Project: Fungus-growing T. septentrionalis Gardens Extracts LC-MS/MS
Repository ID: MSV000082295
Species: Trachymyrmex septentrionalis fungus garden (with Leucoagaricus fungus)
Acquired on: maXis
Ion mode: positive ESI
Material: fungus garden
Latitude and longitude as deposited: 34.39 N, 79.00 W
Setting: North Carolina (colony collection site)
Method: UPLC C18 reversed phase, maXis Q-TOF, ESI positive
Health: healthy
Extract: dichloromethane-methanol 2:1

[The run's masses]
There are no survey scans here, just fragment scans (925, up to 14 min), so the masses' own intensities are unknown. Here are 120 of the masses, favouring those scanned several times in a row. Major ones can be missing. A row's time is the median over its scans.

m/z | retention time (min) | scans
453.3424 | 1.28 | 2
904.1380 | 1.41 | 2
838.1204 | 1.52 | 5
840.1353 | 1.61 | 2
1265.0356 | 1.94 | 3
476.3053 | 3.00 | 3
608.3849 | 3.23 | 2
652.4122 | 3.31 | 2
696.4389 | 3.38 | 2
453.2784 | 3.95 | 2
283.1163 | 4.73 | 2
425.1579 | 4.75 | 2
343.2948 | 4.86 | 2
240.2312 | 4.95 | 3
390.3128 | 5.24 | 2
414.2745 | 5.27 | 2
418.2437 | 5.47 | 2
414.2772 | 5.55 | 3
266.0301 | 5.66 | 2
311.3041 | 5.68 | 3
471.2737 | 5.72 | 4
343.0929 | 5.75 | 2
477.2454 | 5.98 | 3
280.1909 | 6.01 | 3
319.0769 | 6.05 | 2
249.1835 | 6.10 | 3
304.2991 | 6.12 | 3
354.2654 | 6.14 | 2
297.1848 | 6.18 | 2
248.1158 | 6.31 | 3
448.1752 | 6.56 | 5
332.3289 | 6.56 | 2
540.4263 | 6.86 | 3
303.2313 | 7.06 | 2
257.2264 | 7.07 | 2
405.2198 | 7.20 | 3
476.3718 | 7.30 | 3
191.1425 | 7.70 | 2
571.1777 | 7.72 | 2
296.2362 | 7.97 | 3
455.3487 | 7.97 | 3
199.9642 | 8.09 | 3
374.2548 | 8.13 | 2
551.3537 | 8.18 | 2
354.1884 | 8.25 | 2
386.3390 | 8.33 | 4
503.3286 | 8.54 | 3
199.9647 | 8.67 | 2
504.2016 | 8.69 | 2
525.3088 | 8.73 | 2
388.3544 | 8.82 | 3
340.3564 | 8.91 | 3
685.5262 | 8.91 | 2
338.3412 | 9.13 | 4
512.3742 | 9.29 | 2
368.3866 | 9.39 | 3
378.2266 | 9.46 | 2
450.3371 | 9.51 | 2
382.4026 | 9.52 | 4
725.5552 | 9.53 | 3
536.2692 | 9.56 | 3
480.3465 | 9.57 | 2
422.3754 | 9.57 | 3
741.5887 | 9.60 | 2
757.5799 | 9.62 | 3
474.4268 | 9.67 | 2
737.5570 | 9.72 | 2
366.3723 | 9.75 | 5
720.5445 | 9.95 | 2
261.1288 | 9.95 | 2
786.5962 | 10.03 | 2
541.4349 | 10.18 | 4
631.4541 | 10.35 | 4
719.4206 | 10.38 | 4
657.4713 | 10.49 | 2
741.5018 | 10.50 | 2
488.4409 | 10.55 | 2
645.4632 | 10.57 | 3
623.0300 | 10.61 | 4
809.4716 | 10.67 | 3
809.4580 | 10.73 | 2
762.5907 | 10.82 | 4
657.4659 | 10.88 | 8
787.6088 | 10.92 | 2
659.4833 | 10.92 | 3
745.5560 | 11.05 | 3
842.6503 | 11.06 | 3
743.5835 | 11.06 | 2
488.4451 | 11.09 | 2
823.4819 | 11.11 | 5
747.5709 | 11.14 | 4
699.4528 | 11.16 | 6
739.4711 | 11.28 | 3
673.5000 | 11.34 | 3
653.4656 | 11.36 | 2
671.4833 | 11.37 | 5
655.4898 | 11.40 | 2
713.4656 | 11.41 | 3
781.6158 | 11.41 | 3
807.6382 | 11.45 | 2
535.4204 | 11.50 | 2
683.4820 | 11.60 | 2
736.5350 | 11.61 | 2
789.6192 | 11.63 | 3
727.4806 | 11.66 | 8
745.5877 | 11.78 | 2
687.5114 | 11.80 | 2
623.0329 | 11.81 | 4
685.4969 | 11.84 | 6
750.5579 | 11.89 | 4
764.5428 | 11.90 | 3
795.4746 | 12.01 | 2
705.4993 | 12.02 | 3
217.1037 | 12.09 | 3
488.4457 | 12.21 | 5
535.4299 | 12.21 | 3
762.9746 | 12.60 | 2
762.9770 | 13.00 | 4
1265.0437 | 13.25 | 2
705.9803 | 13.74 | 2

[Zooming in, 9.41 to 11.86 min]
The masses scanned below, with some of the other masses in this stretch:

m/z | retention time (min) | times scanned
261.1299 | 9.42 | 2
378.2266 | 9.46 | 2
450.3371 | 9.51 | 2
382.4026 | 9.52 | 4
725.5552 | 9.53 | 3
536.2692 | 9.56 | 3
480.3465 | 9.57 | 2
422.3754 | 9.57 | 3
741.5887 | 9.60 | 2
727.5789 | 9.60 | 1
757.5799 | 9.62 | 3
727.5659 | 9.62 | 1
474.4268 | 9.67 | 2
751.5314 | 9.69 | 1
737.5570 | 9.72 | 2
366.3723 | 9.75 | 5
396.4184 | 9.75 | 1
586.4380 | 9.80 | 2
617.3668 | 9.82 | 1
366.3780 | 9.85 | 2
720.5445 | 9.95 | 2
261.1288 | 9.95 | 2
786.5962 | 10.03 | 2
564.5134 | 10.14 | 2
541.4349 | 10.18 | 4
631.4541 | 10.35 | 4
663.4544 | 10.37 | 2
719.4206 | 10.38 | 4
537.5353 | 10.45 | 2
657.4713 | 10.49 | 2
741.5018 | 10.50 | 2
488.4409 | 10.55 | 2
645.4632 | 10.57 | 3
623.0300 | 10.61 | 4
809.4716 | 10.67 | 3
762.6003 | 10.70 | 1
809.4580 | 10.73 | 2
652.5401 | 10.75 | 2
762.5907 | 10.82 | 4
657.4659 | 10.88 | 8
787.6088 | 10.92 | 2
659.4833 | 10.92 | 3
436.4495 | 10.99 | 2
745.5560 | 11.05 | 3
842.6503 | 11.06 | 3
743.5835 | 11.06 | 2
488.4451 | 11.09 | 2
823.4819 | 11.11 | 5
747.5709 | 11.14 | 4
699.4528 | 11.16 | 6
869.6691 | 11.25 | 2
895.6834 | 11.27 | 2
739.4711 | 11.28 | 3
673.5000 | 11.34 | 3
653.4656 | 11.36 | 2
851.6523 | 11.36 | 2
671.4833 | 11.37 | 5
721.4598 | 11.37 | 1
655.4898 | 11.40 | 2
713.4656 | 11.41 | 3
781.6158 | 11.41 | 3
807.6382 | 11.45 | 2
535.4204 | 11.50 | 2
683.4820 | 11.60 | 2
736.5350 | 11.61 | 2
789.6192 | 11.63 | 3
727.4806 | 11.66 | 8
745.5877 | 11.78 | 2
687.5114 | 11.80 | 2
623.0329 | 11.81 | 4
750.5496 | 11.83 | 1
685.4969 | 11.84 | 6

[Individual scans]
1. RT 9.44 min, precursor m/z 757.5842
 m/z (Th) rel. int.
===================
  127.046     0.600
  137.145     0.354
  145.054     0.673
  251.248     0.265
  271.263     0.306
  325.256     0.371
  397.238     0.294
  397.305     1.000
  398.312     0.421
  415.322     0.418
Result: No confident match or formula.

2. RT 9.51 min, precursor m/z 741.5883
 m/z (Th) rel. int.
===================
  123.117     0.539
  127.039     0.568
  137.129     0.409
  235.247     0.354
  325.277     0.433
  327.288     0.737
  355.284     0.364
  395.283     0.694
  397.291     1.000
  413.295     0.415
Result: Fragments with one fitting formula: 123.117 C9H15+.

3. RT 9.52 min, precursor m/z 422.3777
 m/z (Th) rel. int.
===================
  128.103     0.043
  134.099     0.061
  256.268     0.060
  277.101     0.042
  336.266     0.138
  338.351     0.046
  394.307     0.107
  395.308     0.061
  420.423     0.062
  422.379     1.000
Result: Ion formula C30H48N+; adduct and structure open. A better scan would help confirm this.

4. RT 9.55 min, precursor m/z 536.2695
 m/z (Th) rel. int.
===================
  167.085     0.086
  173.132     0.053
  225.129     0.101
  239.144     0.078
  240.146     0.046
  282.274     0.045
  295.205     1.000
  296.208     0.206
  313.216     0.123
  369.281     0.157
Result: Ion formula probably C28H42NO7S+. A better scan would help confirm this. Confidence 0.81.
Peak assignments: m/z 167.085 C13H11+; m/z 173.132 C13H17+; m/z 225.129 C16H17O+; m/z 239.144 C17H19O+; m/z 295.205 C21H27O+; m/z 313.216 C21H29O2+

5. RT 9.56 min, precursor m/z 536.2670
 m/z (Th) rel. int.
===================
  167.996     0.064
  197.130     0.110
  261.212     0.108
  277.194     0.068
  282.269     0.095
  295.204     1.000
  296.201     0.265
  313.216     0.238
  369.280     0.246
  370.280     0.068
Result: Ion formula probably C28H42NO7S+. Confidence 0.83.
Peak assignments: m/z 167.996 C3H6NO5S+; m/z 277.194 C21H25+; m/z 295.204 C21H27O+; m/z 296.201 C20H26NO+; m/z 313.216 C21H29O2+

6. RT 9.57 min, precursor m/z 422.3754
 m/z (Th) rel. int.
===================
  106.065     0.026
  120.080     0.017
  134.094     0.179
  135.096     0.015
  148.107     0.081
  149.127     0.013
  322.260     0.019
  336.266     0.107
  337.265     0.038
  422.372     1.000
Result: Fragments with one fitting formula: 148.107 C5H14N3O2+, 106.065 C7H8N+.

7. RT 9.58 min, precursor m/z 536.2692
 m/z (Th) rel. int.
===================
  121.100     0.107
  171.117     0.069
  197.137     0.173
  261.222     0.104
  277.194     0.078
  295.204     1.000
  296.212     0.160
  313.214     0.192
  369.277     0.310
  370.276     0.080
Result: Ion formula probably C28H42NO7S+. A better scan would help confirm this. Confidence 0.81.
Peak assignments: m/z 171.117 C13H15+; m/z 197.137 C12H21S+; m/z 261.222 C18H29O+; m/z 277.194 C21H25+; m/z 295.204 C21H27O+; m/z 296.212 C21H28O+•; m/z 313.214 C21H29O2+; m/z 369.277 C25H37O2+

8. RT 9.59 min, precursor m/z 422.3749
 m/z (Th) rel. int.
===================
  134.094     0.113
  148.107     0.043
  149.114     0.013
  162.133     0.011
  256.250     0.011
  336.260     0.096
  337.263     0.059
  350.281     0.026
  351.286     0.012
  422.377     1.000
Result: Unknown.

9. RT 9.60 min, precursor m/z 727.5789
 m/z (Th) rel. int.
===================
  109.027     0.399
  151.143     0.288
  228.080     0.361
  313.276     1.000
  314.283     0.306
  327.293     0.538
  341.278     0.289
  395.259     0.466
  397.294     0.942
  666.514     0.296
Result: Unassigned.

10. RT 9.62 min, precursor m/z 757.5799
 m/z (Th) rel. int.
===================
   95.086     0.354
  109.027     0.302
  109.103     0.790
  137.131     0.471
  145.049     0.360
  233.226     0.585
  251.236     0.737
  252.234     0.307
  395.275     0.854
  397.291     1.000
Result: Ion formula probably C43H81O10+.

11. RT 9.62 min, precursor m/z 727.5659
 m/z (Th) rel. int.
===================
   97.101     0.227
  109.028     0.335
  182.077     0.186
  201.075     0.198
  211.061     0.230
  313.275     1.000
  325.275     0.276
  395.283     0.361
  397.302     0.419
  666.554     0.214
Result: Fragments with one fitting formula: 97.101 C7H13+.

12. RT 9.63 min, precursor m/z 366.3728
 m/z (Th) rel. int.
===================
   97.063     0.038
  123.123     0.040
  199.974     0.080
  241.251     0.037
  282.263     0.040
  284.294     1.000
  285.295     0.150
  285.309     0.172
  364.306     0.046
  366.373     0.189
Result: Ion formula probably C24H48NO+. Confidence 0.81.
Peak assignments: m/z 284.294 C18H38NO+ loss of C6H10; m/z 366.373 C24H48NO+ precursor

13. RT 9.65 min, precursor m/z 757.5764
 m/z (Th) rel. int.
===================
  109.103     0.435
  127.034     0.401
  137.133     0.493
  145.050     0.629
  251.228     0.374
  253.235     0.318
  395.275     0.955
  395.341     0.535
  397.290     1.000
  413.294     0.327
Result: Fragments with one fitting formula: 137.133 C10H17+.

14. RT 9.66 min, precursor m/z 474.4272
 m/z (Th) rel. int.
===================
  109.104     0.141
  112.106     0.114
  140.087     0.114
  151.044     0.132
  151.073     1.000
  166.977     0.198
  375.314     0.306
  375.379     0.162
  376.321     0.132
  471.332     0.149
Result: Unassigned.

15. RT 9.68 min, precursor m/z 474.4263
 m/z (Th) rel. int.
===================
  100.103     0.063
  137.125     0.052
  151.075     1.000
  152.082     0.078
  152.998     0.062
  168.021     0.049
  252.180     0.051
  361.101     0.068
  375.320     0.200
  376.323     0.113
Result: Tentative formulas, best first: C31H56NO2+, score 0.12.

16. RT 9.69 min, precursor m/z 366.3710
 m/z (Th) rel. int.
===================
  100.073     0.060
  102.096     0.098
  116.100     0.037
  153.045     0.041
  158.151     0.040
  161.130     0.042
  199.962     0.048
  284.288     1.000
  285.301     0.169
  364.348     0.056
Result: Ion formula C24H48NO+; adduct and structure open. A better scan would help confirm this. Much of the strong signal is not assigned to this ion.

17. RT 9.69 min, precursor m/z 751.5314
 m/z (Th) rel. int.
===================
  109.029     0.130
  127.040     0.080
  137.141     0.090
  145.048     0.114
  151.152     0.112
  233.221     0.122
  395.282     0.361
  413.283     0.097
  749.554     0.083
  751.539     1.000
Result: Fragments with one fitting formula: 109.029 C6H5O2+.

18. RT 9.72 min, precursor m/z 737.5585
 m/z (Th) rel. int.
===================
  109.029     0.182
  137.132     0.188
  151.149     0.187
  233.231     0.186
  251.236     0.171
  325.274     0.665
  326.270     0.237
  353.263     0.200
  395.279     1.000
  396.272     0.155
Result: Fragments with one fitting formula: 151.149 C11H19+, 137.132 C10H17+, 109.029 C6H5O2+.

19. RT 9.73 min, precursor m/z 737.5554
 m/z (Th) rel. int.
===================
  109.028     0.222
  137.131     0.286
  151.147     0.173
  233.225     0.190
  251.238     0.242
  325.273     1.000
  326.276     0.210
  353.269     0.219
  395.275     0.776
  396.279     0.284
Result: No annotation.

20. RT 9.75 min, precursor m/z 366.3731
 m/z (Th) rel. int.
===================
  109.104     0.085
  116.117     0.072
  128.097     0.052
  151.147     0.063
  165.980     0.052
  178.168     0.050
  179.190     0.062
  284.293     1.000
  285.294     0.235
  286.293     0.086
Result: Ion formula C24H48NO+; adduct and structure open. A better scan would help confirm this.

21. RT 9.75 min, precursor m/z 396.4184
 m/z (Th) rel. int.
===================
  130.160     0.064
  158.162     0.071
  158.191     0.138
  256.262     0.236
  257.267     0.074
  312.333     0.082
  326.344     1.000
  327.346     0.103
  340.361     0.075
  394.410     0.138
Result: Tentative formulas, best first: C26H54NO+, score 0.39. Fragments with one fitting formula: 158.191 C10H24N+, 130.160 C8H20N+.

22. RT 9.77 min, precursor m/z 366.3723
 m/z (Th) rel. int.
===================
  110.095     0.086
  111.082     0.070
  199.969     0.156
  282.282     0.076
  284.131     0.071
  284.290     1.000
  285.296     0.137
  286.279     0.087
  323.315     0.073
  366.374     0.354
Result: Ion formula C24H48NO+; adduct and structure open. A better scan would help confirm this. Much of the strong signal is not assigned to this ion.

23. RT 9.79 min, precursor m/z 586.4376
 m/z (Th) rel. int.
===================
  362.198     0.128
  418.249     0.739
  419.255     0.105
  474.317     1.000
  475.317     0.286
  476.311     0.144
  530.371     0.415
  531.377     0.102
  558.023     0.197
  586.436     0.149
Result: Likely formula C36H60NO3P ([M+H]+, ion C36H61NO3P+). Confidence 0.77. Likely class: Benzene and substituted derivatives. A better scan would help confirm this.
Peak assignments: m/z 362.198 C21H31O3P+•; m/z 418.249 C24H37NO3P+; m/z 419.255 C24H38NO3P+•; m/z 474.317 C28H45NO3P+; m/z 586.436 C36H61NO3P+ precursor
Structure candidates for C36H60NO3P [M+H]+, most likely first: CCCCN(CCCC)P(=O)(Oc1ccc(C(C)(C)C)cc1C(C)(C)C)Oc1ccc(C(C)(C)C)cc1C(C)(C)C (in silico), p=0.09; CC(C)(C)c1cc(C(C)(C)C)c(OP(N)(=O)Oc2c(C(C)(C)C)cc(C(C)(C)C)cc2C(C)(C)C)c(C(C)(C)C)c1 (in silico), p=0.03; none of these, p=0.88

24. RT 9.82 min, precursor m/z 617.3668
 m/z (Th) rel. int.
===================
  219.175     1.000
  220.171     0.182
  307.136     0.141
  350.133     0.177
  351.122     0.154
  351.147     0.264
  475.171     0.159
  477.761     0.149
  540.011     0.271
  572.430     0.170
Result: Ion formula probably C35H53O9+.

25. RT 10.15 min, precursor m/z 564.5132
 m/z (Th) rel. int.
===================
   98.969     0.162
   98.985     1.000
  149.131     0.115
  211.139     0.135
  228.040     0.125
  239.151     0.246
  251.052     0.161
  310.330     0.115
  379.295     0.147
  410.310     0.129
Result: Tentative formulas, best first: C32H71NO4P+, score 0.17.

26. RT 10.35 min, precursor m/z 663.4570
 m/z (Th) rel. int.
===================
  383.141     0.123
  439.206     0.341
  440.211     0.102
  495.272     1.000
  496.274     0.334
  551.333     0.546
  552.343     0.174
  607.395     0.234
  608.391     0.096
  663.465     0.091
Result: C42H63O4P, seen as [M+H]+. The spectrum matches Tris(2,4-di-tert-butylphenyl)phosphate, c1cc(OP(=O)(Oc2ccc(C(C)(C)C)cc2C(C)(C)C)Oc2ccc(C(C)(C)C)cc2C(C)(C)C)c(C(C)(C)C)cc1C(C)(C)C (MSI level 2). Class: Organic acids and derivatives / Organic phosphoric acids and derivatives.
Peak assignments: m/z 383.141 C22H24O4P+; m/z 439.206 C26H32O4P+; m/z 551.333 C34H48O4P+; m/z 607.395 C38H56O4P+ loss of C4H8

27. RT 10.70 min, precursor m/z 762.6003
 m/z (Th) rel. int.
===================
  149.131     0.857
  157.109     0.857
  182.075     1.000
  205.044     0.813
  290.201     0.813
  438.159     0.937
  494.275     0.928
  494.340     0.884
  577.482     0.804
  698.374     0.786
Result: Ion formula probably C42H85NO8P+.

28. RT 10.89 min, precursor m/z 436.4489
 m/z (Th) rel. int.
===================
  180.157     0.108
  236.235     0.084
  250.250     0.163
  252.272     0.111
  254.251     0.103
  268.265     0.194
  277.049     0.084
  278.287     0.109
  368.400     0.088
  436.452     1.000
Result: Ion formula probably C29H58NO+. A better scan would help confirm this.

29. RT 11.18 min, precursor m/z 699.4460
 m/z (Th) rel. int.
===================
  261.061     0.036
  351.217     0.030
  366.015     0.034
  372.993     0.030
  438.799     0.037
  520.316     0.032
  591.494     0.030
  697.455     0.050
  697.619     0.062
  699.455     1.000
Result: Unknown.

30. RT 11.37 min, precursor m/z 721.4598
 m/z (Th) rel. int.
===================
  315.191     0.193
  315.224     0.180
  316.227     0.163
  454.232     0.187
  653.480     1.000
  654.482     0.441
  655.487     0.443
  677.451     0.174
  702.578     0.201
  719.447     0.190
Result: Unassigned.

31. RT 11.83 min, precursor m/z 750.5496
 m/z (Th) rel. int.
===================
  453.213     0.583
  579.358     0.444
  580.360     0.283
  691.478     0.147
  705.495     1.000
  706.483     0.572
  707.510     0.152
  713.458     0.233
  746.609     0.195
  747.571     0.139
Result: Neutral losses: C2H7N to 705.495, C3H9N to 691.478.

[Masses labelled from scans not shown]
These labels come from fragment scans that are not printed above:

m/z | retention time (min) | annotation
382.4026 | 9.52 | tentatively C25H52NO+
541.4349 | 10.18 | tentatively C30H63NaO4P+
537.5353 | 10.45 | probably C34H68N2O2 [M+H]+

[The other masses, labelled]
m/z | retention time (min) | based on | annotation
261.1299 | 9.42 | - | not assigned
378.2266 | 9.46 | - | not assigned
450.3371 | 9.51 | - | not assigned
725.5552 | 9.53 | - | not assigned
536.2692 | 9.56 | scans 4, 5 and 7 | tentatively C28H42NO7S+
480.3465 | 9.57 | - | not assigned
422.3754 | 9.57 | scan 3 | probably C30H48N+
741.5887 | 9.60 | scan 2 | not assigned
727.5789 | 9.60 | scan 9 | not assigned
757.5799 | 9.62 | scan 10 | tentatively C43H81O10+
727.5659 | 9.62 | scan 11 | not assigned
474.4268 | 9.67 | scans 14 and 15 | not assigned
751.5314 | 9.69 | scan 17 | not assigned
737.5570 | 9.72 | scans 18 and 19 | not assigned
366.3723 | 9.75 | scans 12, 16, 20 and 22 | tentatively C24H48NO+
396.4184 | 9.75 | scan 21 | not assigned
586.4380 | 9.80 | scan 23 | probably C36H60NO3P [M+H]+
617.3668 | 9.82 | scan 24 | tentatively C35H53O9+
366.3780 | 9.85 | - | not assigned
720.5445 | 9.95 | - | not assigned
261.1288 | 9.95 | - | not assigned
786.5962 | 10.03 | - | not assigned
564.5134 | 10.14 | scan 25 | not assigned
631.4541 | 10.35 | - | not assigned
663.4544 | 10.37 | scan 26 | putatively Tris(2,4-di-tert-butylphenyl)phosphate, C42H63O4P [M+H]+, usually a lab contaminant
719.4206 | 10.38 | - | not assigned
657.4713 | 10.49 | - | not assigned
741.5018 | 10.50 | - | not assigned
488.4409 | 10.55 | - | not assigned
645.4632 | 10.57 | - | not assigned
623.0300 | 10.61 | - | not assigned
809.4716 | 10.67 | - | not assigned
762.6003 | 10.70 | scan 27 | tentatively C42H85NO8P+
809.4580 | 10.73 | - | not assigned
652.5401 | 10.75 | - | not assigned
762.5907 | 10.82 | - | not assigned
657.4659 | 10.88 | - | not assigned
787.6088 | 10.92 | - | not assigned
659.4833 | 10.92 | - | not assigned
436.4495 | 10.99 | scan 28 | tentatively C29H58NO+
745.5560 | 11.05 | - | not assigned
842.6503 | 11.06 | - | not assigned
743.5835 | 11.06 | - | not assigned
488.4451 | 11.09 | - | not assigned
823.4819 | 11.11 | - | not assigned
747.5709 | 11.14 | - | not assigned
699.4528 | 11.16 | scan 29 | not assigned
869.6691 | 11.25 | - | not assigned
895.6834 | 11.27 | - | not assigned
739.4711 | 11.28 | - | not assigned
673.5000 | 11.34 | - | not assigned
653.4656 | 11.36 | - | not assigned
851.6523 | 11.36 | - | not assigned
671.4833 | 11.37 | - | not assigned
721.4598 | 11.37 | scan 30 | not assigned
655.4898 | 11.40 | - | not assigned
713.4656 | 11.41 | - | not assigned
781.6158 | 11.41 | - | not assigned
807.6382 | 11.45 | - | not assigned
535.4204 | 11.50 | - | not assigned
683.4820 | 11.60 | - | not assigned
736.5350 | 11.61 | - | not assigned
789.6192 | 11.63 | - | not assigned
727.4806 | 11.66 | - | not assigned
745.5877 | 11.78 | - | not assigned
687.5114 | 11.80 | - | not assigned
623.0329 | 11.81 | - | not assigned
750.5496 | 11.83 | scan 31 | not assigned
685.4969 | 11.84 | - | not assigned